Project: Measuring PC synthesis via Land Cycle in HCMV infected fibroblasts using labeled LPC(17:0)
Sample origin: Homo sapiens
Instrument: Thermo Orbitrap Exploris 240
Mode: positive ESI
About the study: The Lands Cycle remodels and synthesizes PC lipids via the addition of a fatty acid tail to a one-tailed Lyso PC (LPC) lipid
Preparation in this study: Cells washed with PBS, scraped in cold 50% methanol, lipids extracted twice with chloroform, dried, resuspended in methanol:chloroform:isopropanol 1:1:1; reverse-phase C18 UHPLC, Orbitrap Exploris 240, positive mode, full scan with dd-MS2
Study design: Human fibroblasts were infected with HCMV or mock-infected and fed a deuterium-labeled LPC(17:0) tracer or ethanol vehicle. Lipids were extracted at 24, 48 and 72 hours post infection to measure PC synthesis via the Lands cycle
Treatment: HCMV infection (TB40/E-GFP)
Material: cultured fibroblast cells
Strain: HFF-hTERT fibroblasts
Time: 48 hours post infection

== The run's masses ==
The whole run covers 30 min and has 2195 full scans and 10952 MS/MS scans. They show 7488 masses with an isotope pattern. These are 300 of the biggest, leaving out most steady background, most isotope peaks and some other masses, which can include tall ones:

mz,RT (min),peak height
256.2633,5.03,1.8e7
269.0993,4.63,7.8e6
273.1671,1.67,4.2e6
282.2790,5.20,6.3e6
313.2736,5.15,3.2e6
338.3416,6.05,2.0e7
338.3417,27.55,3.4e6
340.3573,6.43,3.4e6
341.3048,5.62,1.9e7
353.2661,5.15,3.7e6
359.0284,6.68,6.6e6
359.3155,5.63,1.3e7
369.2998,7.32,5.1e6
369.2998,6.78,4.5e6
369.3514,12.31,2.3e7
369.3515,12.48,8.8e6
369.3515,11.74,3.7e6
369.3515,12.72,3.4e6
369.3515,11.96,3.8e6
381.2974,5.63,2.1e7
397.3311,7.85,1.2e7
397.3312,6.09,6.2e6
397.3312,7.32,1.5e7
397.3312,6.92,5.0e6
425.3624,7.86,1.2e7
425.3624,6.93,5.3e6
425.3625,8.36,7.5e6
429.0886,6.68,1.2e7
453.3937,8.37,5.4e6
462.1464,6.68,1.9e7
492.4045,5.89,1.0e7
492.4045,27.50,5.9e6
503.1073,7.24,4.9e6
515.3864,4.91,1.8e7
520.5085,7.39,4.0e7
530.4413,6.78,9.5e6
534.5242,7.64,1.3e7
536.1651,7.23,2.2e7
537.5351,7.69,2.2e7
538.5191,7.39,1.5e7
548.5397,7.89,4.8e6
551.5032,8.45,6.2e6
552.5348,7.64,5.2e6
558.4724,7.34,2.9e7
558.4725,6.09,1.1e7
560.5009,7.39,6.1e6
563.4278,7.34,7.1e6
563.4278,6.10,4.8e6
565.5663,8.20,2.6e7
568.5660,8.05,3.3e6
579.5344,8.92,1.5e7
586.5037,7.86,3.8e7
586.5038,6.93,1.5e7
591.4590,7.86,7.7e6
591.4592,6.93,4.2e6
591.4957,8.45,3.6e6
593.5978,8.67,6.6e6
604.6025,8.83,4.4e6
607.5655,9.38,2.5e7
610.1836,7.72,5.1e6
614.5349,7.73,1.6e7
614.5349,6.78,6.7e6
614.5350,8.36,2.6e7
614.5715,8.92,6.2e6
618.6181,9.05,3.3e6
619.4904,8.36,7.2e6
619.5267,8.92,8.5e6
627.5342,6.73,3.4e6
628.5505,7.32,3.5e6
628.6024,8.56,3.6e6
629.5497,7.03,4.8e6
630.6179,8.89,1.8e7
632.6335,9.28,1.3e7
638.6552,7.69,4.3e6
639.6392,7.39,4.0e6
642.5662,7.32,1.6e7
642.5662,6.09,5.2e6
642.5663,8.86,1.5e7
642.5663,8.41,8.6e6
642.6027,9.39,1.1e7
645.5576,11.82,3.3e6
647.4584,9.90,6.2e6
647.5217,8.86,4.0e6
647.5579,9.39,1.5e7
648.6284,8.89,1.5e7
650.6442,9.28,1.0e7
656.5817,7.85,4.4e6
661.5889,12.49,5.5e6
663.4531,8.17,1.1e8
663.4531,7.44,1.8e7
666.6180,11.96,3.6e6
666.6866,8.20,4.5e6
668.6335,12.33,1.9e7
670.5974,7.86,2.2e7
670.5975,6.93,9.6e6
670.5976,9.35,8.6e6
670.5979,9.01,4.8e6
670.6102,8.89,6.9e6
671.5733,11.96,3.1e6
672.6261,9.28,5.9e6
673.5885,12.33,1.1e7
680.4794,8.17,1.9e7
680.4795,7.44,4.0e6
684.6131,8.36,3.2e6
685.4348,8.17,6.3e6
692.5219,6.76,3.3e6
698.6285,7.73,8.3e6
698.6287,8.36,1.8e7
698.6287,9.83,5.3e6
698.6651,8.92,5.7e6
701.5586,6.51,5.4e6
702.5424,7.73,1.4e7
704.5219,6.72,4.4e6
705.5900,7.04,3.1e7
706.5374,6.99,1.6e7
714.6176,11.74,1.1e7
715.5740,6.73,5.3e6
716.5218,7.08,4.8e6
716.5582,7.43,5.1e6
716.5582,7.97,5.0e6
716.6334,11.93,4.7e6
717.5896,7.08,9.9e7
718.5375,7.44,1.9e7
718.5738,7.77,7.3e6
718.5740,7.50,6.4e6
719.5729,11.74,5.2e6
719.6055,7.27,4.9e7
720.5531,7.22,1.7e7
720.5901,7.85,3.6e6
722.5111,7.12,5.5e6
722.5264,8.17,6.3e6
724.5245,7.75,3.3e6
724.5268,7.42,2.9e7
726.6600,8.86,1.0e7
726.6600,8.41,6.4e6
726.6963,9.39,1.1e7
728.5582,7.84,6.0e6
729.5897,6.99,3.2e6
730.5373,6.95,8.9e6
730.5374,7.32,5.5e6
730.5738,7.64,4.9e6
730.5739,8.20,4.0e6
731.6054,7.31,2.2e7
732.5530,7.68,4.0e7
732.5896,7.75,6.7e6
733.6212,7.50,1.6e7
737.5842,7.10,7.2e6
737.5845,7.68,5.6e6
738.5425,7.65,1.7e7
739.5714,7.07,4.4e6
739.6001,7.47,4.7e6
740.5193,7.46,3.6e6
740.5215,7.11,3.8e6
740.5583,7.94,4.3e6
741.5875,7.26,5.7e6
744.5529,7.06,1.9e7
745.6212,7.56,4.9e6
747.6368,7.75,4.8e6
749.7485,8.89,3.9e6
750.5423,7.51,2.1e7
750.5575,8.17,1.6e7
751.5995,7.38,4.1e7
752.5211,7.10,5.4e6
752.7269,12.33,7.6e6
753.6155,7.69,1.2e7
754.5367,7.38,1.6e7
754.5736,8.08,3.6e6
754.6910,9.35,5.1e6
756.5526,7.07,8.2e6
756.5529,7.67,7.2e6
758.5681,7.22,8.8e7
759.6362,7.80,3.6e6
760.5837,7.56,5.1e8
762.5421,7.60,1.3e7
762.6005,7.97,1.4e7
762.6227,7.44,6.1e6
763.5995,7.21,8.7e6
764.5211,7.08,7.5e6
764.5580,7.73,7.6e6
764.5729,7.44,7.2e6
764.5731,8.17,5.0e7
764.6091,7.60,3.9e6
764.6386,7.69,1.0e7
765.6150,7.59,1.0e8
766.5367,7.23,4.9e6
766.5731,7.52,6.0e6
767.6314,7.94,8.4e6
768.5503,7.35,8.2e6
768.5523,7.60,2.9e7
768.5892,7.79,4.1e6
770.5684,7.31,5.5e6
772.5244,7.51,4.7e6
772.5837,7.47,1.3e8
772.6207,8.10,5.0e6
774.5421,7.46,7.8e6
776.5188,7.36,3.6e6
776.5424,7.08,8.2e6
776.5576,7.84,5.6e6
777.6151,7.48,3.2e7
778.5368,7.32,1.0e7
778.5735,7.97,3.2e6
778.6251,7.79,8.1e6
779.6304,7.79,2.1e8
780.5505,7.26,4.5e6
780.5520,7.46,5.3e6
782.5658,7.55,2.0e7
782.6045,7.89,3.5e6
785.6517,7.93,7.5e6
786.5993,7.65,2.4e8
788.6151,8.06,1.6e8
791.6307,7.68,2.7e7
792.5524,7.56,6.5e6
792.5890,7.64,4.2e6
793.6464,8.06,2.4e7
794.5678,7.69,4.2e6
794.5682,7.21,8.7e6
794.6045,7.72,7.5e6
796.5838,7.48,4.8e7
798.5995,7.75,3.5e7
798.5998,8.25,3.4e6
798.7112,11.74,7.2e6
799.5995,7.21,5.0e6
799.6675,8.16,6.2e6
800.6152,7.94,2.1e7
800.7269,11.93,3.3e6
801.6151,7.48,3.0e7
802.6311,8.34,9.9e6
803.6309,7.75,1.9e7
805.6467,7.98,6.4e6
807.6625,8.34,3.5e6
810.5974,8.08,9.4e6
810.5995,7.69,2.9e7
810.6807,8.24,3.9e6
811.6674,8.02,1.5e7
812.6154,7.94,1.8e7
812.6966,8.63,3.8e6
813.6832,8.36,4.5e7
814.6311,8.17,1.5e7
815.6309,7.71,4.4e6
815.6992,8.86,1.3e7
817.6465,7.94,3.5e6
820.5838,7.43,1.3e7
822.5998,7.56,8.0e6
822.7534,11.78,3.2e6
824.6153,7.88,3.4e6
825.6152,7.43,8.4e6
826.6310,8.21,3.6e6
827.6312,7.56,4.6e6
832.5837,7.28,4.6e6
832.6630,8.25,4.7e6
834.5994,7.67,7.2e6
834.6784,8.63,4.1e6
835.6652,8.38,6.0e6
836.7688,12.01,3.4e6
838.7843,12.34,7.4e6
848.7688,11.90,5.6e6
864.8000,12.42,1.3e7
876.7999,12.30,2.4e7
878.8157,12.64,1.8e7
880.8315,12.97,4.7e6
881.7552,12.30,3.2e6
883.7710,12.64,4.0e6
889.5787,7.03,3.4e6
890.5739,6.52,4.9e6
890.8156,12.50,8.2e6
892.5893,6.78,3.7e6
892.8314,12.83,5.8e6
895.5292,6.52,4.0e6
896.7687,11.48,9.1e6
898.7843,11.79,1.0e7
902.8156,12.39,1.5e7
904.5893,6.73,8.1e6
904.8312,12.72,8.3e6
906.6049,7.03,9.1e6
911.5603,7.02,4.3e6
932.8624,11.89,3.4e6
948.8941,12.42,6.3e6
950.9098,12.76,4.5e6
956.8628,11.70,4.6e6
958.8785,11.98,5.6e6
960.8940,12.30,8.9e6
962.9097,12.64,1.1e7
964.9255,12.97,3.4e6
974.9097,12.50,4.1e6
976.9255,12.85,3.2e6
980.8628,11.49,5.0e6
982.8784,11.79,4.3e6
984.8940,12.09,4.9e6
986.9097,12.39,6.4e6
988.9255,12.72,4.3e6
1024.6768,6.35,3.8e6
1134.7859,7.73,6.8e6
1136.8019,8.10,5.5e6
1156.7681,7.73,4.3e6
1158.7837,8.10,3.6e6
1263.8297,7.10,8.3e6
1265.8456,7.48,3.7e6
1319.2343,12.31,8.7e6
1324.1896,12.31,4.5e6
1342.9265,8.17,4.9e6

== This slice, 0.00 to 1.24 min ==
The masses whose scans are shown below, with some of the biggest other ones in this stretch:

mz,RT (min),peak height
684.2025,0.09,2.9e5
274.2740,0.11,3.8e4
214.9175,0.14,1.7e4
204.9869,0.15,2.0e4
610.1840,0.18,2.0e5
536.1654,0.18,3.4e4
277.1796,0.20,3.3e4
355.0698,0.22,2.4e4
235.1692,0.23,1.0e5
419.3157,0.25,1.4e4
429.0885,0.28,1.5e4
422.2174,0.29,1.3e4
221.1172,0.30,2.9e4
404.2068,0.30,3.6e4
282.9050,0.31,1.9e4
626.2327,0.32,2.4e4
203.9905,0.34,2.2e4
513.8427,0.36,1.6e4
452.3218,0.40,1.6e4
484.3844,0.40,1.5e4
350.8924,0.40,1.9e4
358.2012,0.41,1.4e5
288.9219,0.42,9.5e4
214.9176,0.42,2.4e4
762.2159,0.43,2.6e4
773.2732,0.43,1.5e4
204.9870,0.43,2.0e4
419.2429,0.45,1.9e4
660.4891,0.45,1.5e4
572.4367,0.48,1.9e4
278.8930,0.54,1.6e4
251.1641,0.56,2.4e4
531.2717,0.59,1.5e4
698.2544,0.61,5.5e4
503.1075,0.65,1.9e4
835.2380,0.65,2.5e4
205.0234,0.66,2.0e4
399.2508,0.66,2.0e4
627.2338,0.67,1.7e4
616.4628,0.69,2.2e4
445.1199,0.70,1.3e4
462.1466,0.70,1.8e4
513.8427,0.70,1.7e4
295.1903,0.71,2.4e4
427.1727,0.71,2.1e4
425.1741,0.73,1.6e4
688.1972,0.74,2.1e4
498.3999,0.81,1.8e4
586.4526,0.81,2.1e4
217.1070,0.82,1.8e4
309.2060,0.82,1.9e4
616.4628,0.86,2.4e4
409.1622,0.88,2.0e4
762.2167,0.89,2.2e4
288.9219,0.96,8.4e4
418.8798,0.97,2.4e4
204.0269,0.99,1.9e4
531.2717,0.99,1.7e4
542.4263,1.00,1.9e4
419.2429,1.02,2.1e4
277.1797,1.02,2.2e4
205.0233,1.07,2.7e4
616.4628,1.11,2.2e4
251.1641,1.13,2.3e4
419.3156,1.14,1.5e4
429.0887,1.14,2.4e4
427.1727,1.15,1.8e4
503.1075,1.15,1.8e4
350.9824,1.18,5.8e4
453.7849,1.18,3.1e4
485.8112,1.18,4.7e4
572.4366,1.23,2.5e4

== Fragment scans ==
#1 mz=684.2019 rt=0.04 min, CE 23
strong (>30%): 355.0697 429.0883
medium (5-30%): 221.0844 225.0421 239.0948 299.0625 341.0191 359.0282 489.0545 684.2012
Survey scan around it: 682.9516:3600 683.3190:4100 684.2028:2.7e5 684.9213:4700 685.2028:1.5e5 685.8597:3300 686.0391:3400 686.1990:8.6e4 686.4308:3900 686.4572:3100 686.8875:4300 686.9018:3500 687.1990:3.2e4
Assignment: Likely siloxane background ion.

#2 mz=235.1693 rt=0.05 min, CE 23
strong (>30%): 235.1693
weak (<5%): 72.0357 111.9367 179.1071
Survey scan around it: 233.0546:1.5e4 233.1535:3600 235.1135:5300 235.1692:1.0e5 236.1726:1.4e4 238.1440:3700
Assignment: The ion is C15H23O2+.

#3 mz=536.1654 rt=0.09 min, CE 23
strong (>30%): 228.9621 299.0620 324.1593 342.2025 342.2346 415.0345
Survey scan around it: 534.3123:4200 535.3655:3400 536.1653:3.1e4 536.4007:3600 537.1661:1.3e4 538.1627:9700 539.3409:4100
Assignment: Likely siloxane background ion. This scan alone may not settle the call.

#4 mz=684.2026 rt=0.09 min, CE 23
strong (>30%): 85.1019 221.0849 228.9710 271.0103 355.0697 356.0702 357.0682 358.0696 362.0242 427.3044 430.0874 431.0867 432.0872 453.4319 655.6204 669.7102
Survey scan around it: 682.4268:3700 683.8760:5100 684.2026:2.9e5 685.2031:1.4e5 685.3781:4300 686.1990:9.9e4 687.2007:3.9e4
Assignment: Likely siloxane background ion. This scan alone may not settle the call.

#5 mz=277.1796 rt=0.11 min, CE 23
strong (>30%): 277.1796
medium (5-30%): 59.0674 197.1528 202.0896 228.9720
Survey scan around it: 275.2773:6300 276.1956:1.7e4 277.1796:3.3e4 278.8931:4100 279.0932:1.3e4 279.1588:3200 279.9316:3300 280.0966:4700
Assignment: Tentative composition C17H25O3+.

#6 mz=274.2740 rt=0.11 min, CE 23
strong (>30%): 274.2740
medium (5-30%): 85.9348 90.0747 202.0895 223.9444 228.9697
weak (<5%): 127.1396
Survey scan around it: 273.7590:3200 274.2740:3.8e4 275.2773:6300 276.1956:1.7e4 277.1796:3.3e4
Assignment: Tentative composition C16H36NO2+.

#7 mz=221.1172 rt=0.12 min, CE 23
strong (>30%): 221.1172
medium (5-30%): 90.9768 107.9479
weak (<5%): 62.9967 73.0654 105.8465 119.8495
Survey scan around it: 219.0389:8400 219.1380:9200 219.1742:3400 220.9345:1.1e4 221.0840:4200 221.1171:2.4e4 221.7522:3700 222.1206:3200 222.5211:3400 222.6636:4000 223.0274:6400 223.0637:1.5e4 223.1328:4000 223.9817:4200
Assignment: Tentative composition C13H17O3+. May be an in-source fragment.

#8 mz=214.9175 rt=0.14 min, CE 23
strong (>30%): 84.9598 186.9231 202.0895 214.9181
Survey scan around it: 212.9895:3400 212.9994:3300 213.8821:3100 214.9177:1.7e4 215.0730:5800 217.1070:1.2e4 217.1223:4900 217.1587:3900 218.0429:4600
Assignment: Tentative composition C5HClNaO4S+. This scan alone may not settle the call.

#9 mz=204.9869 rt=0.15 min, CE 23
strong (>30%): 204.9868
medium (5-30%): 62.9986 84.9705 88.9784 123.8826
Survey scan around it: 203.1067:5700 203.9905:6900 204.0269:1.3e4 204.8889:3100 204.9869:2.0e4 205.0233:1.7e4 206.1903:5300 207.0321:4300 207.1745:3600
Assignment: Likely inorganic or metal-containing ion. The spectrum may be mixed.

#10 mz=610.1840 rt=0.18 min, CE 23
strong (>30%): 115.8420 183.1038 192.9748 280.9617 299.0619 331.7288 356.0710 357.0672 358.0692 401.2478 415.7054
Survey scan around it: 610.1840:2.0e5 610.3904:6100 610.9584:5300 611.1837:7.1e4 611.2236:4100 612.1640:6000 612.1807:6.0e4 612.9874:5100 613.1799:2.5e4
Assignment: Likely siloxane background ion. This scan alone may not settle the call.

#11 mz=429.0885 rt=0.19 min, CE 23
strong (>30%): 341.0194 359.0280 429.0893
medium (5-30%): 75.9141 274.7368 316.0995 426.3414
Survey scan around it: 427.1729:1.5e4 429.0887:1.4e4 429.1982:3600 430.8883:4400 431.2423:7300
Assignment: Likely siloxane background ion. This scan alone may not settle the call.

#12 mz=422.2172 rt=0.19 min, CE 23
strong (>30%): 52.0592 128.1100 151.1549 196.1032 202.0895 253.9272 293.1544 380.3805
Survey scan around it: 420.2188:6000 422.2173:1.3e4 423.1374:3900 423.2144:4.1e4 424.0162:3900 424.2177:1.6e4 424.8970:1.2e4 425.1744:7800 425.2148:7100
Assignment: Tentative composition C22H32NO7+. This scan alone may not settle the call. Some main peaks are unassigned, so the spectrum may be mixed.

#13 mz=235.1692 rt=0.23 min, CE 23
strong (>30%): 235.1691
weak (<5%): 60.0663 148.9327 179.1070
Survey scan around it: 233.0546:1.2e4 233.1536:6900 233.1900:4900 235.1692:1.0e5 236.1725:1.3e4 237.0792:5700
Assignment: Tentative composition C15H23O2+.

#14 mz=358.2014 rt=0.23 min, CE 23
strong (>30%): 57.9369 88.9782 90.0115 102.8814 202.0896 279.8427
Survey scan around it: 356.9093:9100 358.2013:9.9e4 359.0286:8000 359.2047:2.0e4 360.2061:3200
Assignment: Tentative composition C21H28NO4+. This scan alone may not settle the call. Some main peaks are unassigned, so the spectrum may be mixed.

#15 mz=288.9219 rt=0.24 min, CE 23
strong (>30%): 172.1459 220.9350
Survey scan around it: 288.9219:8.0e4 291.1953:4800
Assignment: Likely inorganic or metal-containing ion. This scan alone may not settle the call.

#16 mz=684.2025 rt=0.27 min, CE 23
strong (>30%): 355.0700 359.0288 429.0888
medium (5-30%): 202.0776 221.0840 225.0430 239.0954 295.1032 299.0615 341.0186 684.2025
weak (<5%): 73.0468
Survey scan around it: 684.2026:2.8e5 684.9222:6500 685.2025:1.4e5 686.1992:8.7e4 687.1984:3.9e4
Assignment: Likely siloxane background ion.

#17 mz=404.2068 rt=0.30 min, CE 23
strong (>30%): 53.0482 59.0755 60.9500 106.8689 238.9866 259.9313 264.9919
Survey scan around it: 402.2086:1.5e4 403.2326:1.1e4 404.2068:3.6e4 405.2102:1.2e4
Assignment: Tentative composition C22H30NO6+. Another ion of the same compound would help confirm this. Some main peaks are unassigned, so the spectrum may be mixed.

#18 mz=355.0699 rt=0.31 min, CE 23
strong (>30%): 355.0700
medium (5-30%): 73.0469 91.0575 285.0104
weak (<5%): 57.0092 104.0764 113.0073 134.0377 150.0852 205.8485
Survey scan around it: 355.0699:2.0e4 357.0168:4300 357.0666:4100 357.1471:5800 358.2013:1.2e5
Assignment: Likely siloxane background ion.

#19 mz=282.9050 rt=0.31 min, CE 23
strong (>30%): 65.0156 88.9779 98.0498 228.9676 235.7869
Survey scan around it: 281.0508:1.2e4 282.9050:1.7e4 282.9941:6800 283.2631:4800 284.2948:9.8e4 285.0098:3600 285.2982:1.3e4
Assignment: Likely inorganic or metal-containing ion.

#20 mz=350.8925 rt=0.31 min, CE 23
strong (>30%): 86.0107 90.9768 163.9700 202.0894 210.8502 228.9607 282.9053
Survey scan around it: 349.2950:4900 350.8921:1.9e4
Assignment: Likely inorganic or metal-containing ion.

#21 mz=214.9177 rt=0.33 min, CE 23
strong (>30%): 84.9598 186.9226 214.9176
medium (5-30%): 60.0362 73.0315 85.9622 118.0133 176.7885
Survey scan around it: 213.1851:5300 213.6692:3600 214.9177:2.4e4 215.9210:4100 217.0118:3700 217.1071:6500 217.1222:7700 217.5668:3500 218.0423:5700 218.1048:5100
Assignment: Likely inorganic or metal-containing ion.

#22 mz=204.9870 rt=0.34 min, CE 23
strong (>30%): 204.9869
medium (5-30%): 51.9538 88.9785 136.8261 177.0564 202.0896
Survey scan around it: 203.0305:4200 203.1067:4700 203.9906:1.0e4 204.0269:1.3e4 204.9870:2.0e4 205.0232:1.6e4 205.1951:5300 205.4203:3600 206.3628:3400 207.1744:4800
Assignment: Likely inorganic or metal-containing ion. The spectrum may be mixed.

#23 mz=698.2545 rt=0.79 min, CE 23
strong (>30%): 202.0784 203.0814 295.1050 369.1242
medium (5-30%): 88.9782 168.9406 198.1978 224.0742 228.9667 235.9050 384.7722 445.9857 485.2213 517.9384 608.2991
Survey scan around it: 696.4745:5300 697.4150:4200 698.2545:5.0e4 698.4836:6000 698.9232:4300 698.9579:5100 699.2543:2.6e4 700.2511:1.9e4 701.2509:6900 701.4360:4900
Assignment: Candidate ion formulas, none certain: C30H46NNaO14P+ 0.21. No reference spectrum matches.

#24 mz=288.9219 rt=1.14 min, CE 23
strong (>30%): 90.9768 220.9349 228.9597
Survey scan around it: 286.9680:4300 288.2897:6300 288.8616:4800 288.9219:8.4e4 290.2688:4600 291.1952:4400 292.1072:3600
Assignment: Likely inorganic or metal-containing ion. This scan alone may not settle the call.

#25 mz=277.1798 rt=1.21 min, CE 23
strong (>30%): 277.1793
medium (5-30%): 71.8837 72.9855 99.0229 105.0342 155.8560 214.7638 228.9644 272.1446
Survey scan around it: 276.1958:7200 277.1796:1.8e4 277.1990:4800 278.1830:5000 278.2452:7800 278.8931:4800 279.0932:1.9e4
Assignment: Tentative composition C17H25O3+. This scan alone may not settle the call.

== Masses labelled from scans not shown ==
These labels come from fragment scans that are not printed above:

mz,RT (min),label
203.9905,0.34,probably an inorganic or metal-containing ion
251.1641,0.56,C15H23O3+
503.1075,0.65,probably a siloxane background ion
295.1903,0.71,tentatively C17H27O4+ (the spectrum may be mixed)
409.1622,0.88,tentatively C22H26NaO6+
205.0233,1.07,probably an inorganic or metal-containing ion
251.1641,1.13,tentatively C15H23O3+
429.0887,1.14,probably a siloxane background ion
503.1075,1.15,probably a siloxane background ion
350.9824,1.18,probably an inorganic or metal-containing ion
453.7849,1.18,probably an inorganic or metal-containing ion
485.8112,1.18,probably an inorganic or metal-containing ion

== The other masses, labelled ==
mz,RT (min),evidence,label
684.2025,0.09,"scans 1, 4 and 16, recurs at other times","probably a siloxane background ion (perhaps background, or a peak's tail)"
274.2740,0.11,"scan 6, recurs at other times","tentatively C16H36NO2+ (perhaps background, or a peak's tail)"
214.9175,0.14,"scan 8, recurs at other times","tentatively C5HClNaO4S+ (perhaps background, or a peak's tail)"
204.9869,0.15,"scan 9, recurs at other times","probably an inorganic or metal-containing ion (perhaps background, or a peak's tail)"
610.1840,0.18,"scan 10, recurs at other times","probably a siloxane background ion (perhaps background, or a peak's tail)"
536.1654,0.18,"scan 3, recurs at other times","probably a siloxane background ion (perhaps background, or a peak's tail)"
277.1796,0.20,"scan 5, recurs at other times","tentatively C17H25O3+ (perhaps background, or a peak's tail)"
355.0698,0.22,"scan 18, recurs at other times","probably a siloxane background ion (perhaps background, or a peak's tail)"
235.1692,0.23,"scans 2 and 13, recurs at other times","probably C15H23O2+ (perhaps background, or a peak's tail)"
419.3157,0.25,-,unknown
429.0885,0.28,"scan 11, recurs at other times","probably a siloxane background ion (perhaps background, or a peak's tail)"
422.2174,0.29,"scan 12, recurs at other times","tentatively C22H32NO7+ (the spectrum may be mixed) (perhaps background, or a peak's tail)"
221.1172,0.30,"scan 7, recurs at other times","tentatively C13H17O3+ (perhaps background, or a peak's tail)"
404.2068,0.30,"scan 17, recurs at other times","tentatively C22H30NO6+ (the spectrum may be mixed) (perhaps background, or a peak's tail)"
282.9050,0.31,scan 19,probably an inorganic or metal-containing ion
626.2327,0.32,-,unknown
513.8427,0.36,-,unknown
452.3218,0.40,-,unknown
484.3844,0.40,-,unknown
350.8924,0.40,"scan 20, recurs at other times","probably an inorganic or metal-containing ion (perhaps background, or a peak's tail)"
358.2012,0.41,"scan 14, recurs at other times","tentatively C21H28NO4+ (the spectrum may be mixed) (perhaps background, or a peak's tail)"
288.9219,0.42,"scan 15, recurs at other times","probably an inorganic or metal-containing ion (perhaps background, or a peak's tail)"
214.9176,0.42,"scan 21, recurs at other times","probably an inorganic or metal-containing ion (perhaps background, or a peak's tail)"
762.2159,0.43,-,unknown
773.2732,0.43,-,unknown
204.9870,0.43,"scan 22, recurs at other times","probably an inorganic or metal-containing ion (perhaps background, or a peak's tail)"
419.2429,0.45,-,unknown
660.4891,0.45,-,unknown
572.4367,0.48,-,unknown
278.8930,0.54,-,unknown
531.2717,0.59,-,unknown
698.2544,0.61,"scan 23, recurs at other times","unknown (perhaps background, or a peak's tail)"
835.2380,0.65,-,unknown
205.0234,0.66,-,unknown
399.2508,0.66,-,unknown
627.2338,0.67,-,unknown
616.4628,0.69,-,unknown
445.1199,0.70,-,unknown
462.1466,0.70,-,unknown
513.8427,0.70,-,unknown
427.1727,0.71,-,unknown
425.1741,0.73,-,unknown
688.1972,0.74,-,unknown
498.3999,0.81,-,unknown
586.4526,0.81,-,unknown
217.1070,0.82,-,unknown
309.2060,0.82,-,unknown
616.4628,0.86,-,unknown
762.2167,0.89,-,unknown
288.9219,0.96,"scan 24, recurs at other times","probably an inorganic or metal-containing ion (perhaps background, or a peak's tail)"
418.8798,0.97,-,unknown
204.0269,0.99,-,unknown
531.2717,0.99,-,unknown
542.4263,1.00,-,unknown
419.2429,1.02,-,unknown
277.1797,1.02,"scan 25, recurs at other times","tentatively C17H25O3+ (perhaps background, or a peak's tail)"
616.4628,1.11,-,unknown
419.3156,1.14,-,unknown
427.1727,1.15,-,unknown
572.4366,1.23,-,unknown